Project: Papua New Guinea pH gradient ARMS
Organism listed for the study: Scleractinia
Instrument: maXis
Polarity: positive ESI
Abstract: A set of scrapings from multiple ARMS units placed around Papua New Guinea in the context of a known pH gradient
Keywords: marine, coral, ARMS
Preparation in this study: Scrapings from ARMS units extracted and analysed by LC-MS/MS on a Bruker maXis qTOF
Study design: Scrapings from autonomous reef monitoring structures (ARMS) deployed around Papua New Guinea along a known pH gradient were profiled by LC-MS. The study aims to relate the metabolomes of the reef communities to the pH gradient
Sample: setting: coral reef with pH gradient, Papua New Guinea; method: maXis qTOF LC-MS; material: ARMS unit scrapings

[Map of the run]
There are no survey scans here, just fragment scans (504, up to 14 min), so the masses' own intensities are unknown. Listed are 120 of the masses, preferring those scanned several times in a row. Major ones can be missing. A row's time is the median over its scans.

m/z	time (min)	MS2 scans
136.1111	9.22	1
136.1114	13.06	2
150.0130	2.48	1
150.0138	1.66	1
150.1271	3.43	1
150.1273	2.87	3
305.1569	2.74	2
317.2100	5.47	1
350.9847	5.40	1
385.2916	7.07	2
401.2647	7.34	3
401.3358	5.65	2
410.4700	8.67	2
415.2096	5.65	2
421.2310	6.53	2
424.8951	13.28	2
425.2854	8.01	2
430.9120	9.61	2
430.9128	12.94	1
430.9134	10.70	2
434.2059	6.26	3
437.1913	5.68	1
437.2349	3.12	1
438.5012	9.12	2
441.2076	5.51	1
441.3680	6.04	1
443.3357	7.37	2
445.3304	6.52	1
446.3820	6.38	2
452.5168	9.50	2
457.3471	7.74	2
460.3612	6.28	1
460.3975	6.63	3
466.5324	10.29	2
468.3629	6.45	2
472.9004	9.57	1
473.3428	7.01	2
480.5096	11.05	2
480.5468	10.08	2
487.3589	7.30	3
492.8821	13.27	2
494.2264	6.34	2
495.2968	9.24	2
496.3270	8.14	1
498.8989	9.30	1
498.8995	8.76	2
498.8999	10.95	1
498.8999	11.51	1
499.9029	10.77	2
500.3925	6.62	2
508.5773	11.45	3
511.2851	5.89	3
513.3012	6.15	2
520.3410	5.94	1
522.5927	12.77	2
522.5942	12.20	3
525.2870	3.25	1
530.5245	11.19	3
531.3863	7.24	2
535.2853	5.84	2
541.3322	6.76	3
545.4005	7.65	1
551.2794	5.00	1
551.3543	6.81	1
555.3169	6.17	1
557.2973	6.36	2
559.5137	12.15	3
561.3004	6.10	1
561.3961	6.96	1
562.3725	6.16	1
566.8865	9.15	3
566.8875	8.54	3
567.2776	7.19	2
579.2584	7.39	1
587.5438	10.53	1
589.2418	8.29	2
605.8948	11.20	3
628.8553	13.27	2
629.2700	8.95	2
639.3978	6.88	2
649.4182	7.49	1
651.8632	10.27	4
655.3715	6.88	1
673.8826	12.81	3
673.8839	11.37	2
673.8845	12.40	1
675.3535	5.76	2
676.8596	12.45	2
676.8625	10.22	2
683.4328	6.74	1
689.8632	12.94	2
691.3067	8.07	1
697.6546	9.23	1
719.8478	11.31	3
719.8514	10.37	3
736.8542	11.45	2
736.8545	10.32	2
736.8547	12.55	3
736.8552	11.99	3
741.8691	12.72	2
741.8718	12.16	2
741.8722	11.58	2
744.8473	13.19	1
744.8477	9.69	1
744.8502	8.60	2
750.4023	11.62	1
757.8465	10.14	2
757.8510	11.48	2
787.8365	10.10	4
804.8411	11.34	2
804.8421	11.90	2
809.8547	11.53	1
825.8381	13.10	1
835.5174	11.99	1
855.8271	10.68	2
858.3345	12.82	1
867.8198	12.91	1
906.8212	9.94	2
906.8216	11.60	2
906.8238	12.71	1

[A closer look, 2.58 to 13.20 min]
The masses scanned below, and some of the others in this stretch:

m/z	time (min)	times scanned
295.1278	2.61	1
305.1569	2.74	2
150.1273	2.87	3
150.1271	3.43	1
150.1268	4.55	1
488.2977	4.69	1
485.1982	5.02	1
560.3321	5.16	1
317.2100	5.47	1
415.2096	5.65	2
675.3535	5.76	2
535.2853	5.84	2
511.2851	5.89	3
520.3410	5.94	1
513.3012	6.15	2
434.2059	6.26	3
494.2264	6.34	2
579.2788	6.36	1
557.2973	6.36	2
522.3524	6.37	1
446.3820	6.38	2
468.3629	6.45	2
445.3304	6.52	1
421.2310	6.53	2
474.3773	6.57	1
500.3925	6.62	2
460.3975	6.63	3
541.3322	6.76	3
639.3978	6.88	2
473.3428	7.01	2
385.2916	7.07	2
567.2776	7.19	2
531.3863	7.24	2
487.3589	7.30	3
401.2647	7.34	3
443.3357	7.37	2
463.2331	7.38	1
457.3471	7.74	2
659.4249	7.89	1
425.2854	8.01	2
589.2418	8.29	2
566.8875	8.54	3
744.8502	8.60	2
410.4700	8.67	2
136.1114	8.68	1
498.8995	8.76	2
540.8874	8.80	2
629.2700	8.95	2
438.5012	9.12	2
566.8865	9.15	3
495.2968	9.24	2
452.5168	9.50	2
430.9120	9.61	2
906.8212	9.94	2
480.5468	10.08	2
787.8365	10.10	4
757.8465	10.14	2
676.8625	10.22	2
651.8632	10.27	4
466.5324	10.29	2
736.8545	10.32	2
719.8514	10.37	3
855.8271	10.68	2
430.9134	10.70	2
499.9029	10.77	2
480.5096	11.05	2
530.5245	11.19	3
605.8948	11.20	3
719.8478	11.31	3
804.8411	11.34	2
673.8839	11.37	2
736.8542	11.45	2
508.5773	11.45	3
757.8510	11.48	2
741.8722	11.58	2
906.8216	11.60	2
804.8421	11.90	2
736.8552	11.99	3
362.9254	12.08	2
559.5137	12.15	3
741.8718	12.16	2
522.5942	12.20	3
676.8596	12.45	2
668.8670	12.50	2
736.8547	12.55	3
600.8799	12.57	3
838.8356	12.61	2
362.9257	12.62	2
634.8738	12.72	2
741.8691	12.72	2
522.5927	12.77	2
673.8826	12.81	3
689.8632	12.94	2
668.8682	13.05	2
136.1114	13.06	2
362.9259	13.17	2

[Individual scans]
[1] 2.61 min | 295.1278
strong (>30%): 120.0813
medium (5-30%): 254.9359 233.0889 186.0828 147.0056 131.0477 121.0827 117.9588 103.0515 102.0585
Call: Ion C14H19N2O5+, likely [M+H]+ of C14H18N2O5; structure open. This scan alone may not settle the call. Confidence 0.76.
Peak formulas, by exact mass: m/z 103.0515 C3H7N2O2+ | m/z 120.0813 C8H10N+ | m/z 131.0477 C9H7O+ | m/z 233.0889 C12H13N2O3+
Possible structures for C14H18N2O5 [M+H]+ (probability): Glutamylphenylalanine, NC(CCC(=O)NC(Cc1ccccc1)C(=O)O)C(=O)O: 23% | not listed: 77%

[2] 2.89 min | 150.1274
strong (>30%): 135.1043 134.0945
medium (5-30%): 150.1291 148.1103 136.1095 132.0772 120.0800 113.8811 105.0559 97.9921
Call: Tentative composition C10H16N+. This scan alone may not settle the call. Confidence 0.82.
Peak formulas, by exact mass: m/z 120.0800 C8H10N+ | m/z 134.0945 C9H12N+ | m/z 150.1291 C10H16N+ (precursor)

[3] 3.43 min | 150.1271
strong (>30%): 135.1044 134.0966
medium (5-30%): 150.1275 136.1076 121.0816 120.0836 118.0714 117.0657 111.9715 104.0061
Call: Tentative composition C10H16N+. This scan alone may not settle the call. Confidence 0.80.
Peak formulas, by exact mass: m/z 134.0966 C9H12N+ | m/z 150.1275 C10H16N+ (precursor)

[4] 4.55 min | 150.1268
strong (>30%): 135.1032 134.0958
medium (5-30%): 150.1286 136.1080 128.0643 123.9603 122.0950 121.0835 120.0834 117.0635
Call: Tentative composition C10H16N+. This scan alone may not settle the call. Confidence 0.77.
Peak formulas, by exact mass: m/z 122.0950 C8H12N+ | m/z 134.0958 C9H12N+ | m/z 150.1286 C10H16N+ (precursor)

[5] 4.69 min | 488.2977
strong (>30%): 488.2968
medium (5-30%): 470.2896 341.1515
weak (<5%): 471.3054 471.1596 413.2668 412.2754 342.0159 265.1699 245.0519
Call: Tentative composition C26H43NNaO6+.

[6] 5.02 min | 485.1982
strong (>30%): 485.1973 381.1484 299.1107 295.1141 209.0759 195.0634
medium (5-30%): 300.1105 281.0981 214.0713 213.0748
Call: Tentative composition C21H34NaO11+. This scan alone may not settle the call. Confidence 0.66.
Peak formulas, by exact mass: m/z 209.0759 C9H14NaO4+ | m/z 381.1484 C17H26NaO8+ | m/z 485.1973 C21H34NaO11+ (precursor)
Possible structures for C21H34O11 [M+Na]+ (probability): COC(=O)CC(C)OC(=O)CC(C)OC(=O)CC(C)OC(=O)CC(C)OC(=O)CC(C)O (in silico): 14% | not listed: 86%

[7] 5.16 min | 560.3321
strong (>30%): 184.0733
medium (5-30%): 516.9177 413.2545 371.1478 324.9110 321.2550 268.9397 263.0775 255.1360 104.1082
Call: Composition C28H51NO8P+; not identified further. This scan alone may not settle the call.

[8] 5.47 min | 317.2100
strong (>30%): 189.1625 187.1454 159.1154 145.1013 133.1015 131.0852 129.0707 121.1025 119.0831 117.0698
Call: Tentative composition C20H29O3+. Confidence 0.72.
Peak formulas, by exact mass: m/z 117.0698 C9H9+ | m/z 121.1025 C9H13+ | m/z 129.0707 C10H9+ | m/z 131.0852 C10H11+ | m/z 133.1015 C10H13+ | m/z 145.1013 C11H13+ | m/z 159.1154 C12H15+ | m/z 187.1454 C14H19+ | m/z 189.1625 C14H21+

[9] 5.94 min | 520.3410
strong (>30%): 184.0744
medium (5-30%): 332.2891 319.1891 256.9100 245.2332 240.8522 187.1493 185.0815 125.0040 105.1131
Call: A weak lead: LPC 18:2, C26H50NO7P, [M+H]+. Confidence 0.51.
Peak formulas, by exact mass: m/z 185.0815 C9H13O4+ | m/z 187.1493 C14H19+

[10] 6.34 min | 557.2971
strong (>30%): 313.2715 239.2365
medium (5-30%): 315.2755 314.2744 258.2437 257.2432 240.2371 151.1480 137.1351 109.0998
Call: A weak lead: SQMG 16:0, C25H48O11S, [M+H]+. Confidence 0.62.
Peak formulas, by exact mass: m/z 109.0998 C8H13+ | m/z 151.1480 C11H19+ | m/z 239.2365 C16H31O+ | m/z 313.2715 C19H37O3+

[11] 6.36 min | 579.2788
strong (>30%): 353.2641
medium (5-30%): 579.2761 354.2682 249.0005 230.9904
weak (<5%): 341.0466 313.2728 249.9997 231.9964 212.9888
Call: Appears at about the same time as scan 10, and the two masses fit one molecule, C25H48O11S, as [M+H]+ there and [M+Na]+ here. Likely the lipid SQMG 16:0 (C25H48O11S, [M+Na]+). Confidence 0.72.
Peak formulas, by exact mass: m/z 341.0466 C9H18NaO10S+ | m/z 579.2761 C25H48NaO11S+ (precursor)

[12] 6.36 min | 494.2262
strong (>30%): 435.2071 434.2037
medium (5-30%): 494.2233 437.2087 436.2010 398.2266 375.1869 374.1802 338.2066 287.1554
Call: Tentative composition C24H38ClNNaO6+. This scan alone may not settle the call. Confidence 0.76.
Peak formulas, by exact mass: m/z 375.1869 C17H33ClNaO5+ | m/z 434.2037 C22H34ClNNaO4+ | m/z 494.2233 C24H38ClNNaO6+ (precursor)

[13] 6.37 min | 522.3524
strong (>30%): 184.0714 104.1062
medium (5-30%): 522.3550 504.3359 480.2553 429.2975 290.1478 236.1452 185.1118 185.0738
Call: Tentative composition C26H53NO7P+. Confidence 0.82. Class: Glycerophospholipids.
Peak formulas, by exact mass: m/z 104.1062 C5H14NO+ | m/z 184.0714 C5H15NO4P+ | m/z 236.1452 C17H18N+ | m/z 290.1478 C13H25NO4P+ | m/z 429.2975 C20H46O7P+ | m/z 522.3550 C26H53NO7P+ (precursor)

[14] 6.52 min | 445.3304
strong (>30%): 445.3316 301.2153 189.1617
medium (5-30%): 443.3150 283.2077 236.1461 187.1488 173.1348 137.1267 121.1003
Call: Tentative composition C28H45O4+.

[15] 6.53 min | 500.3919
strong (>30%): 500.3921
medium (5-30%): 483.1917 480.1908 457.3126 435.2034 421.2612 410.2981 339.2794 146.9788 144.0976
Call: Tentative composition C28H54NO6+. This scan alone may not settle the call.

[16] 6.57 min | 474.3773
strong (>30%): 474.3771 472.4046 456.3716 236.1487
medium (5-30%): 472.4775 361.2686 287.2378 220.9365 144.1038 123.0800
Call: Tentative composition C26H52NO6+.

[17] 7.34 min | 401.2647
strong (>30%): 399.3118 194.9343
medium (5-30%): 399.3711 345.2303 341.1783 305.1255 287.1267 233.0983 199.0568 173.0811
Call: Tentative composition C23H38NaO4+. This ion alone may not settle the call. Some main peaks are unassigned, so the spectrum may be mixed.

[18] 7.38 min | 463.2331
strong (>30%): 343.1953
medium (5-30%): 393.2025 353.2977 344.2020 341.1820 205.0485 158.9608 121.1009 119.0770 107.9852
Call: Tentative composition C25H35O8+. Some main peaks are unassigned, so the spectrum may be mixed.

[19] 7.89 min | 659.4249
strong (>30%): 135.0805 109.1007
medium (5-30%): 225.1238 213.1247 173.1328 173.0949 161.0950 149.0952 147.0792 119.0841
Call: [M+H]+ of C42H58O6, probably Fucoxanthin, CC(=O)OC1CC(C)(C)C(=C=CC(C)=CC=CC(C)=CC=CC=C(C)C=CC=C(C)C(=O)CC23OC2(C)CC(O)CC3(C)C)C(C)(O)C1. Confidence 0.83. Class: Prenol lipids.
Peak formulas, by exact mass: m/z 109.1007 C8H13+ | m/z 119.0841 C9H11+ | m/z 135.0805 C9H11O+ | m/z 147.0792 C10H11O+ | m/z 149.0952 C10H13O+ | m/z 161.0950 C11H13O+ | m/z 173.0949 C12H13O+ | m/z 173.1328 C13H17+ | m/z 213.1247 C15H17O+
Possible structures for C42H58O6 [M+H]+ (probability): Fucoxanthin, CC(=O)OC1CC(C)(C)C(=C=CC(C)=CC=CC(C)=CC=CC=C(C)C=CC=C(C)C(=O)CC23OC2(C)CC(O)CC3(C)C)C(C)(O)C1: 83% | not listed: 17%

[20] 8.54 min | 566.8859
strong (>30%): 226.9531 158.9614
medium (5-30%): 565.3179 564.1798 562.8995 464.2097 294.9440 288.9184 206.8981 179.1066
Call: Likely salt cluster ion. This scan alone may not settle the call. Confidence 0.81.

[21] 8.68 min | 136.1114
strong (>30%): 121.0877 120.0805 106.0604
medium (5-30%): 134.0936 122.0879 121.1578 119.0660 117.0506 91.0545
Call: Tentative composition C9H14N+. This scan alone may not settle the call. Confidence 0.78.
Peak formulas, by exact mass: m/z 91.0545 C7H7+ | m/z 120.0805 C8H10N+

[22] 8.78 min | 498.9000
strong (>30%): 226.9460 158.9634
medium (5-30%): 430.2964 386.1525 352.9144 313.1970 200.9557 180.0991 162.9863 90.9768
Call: Likely salt cluster ion. This scan alone may not settle the call. Confidence 0.72.

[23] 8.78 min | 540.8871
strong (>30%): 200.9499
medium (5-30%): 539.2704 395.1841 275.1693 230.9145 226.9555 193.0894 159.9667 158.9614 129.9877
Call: Likely inorganic or metal-containing ion. This scan alone may not settle the call. Confidence 0.66.

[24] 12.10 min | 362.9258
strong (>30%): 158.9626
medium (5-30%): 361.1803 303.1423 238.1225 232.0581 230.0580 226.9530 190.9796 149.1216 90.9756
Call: Likely salt cluster ion. Confidence 0.80.

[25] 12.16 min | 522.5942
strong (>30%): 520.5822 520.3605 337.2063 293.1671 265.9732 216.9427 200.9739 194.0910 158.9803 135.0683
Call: Tentative composition C36H76N+. This scan alone may not settle the call. Some main peaks are unassigned, so the spectrum may be mixed.

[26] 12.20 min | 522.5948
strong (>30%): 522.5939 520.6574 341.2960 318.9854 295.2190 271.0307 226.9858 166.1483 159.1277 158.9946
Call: Tentative composition C36H76N+. This scan alone may not settle the call.

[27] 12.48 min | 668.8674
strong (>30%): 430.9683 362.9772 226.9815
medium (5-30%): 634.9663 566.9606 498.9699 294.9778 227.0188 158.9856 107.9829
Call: Likely inorganic or metal-containing ion. This scan alone may not settle the call. Confidence 0.70.

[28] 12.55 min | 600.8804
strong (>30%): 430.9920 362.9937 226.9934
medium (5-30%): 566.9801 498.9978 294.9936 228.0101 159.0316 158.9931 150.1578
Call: Likely inorganic or metal-containing ion. This scan alone may not settle the call. Confidence 0.74.

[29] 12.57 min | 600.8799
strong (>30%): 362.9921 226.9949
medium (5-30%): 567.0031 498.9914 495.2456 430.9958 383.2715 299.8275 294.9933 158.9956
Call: Likely inorganic or metal-containing ion. This scan alone may not settle the call. Confidence 0.73.

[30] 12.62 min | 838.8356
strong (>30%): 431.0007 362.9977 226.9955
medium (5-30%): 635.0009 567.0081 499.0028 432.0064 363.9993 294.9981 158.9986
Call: Likely salt cluster ion. This scan alone may not settle the call. Confidence 0.69.

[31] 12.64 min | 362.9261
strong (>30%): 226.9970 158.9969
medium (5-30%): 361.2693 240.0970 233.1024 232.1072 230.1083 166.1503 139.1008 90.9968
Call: Likely salt cluster ion. This scan alone may not settle the call. Confidence 0.74.

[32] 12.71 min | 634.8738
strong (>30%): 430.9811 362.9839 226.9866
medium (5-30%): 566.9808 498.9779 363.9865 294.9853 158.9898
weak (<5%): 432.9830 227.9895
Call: Likely salt cluster ion. This scan alone may not settle the call. Confidence 0.78.

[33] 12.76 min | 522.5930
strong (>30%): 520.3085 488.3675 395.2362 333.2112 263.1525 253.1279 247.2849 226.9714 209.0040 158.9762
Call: Tentative composition C36H76N+. This scan alone may not settle the call.

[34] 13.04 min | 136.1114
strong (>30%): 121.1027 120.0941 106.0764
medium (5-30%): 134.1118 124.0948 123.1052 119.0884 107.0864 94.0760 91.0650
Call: Tentative composition C9H14N+. This scan alone may not settle the call. Some main peaks are unassigned, so the spectrum may be mixed.

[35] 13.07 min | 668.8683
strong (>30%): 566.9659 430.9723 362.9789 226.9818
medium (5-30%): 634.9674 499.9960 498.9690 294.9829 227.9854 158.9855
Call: Likely inorganic or metal-containing ion. This scan alone may not settle the call. Confidence 0.53.

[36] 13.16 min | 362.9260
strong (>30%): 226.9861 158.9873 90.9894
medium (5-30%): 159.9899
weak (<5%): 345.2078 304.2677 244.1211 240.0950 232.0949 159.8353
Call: Likely salt cluster ion. This scan alone may not settle the call. Confidence 0.63.

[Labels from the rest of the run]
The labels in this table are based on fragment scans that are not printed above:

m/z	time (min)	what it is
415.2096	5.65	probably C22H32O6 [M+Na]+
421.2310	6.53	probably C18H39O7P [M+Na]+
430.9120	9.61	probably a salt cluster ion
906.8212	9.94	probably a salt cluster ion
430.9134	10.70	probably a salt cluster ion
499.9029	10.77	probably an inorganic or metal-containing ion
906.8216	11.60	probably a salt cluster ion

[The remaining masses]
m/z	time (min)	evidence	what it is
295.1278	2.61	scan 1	probably C14H18N2O5 [M+H]+
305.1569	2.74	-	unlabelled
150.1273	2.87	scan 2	tentatively C10H16N+
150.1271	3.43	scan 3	tentatively C10H16N+
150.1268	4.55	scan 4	tentatively C10H16N+
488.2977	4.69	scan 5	tentatively C26H43NNaO6+
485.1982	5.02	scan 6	tentatively C21H34NaO11+
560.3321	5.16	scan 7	probably C28H51NO8P+
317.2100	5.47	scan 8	tentatively C20H29O3+
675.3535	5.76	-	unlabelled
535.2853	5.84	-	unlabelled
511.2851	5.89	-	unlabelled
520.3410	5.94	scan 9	tentatively LPC 18:2, C26H50NO7P [M+H]+
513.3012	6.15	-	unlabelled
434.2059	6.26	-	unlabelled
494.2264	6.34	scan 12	tentatively C24H38ClNNaO6+
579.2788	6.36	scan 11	likely SQMG 16:0, C25H48O11S [M+Na]+
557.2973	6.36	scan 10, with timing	probably [M+H]+ of the molecule that gives 579.2788 (likely SQMG 16:0)
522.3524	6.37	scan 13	tentatively C26H53NO7P+
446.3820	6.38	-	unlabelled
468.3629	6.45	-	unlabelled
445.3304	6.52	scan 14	tentatively C28H45O4+
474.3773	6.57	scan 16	tentatively C26H52NO6+
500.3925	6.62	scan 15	tentatively C28H54NO6+
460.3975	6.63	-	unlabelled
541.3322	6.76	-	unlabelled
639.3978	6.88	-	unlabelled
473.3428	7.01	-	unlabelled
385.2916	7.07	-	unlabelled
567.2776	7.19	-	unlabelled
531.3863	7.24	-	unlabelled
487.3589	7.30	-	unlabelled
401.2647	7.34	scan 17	tentatively C23H38NaO4+ (the spectrum may be mixed)
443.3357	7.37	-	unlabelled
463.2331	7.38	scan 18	tentatively C25H35O8+ (the spectrum may be mixed)
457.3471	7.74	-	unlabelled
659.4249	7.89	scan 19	likely Fucoxanthin, C42H58O6 [M+H]+
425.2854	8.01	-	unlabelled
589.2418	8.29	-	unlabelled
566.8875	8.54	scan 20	probably a salt cluster ion
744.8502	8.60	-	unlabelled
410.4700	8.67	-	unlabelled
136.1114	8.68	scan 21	tentatively C9H14N+
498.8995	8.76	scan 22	probably a salt cluster ion
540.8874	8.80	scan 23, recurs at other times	probably an inorganic or metal-containing ion (perhaps background, or a peak's tail)
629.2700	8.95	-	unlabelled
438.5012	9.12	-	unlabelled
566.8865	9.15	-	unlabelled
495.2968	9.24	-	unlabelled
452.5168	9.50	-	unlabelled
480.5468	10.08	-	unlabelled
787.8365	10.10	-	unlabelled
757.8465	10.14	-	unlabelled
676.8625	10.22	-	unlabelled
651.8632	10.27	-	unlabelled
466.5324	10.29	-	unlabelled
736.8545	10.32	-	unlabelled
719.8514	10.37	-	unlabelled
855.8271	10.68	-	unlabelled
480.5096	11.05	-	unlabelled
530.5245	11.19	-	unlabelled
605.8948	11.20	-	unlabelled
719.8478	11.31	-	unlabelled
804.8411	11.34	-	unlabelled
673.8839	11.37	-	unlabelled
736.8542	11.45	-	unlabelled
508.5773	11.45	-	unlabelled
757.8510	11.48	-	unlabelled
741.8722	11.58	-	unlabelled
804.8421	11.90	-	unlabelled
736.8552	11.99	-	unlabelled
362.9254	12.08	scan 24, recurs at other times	probably a salt cluster ion (perhaps background, or a peak's tail)
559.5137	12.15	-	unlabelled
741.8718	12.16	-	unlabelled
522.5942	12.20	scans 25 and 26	tentatively C36H76N+ (the spectrum may be mixed)
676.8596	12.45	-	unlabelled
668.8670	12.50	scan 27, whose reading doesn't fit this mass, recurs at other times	unlabelled (perhaps background, or a peak's tail)
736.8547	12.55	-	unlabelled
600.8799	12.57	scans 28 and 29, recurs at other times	probably an inorganic or metal-containing ion (perhaps background, or a peak's tail)
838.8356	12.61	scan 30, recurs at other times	probably a salt cluster ion (perhaps background, or a peak's tail)
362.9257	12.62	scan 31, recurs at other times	probably a salt cluster ion (perhaps background, or a peak's tail)
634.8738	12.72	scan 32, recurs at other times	probably a salt cluster ion (perhaps background, or a peak's tail)
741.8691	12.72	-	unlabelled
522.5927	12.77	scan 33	tentatively C36H76N+
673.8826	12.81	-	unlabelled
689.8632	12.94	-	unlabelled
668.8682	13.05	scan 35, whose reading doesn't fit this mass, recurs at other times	unlabelled (perhaps background, or a peak's tail)
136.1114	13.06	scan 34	tentatively C9H14N+ (the spectrum may be mixed)
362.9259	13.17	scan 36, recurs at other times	probably a salt cluster ion (perhaps background, or a peak's tail)

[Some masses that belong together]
- At 6.36 min, 2 masses probably come from one molecule, likely SQMG 16:0 (C25H48O11S): 579.2788 [M+Na]+ and 557.2973 [M+H]+.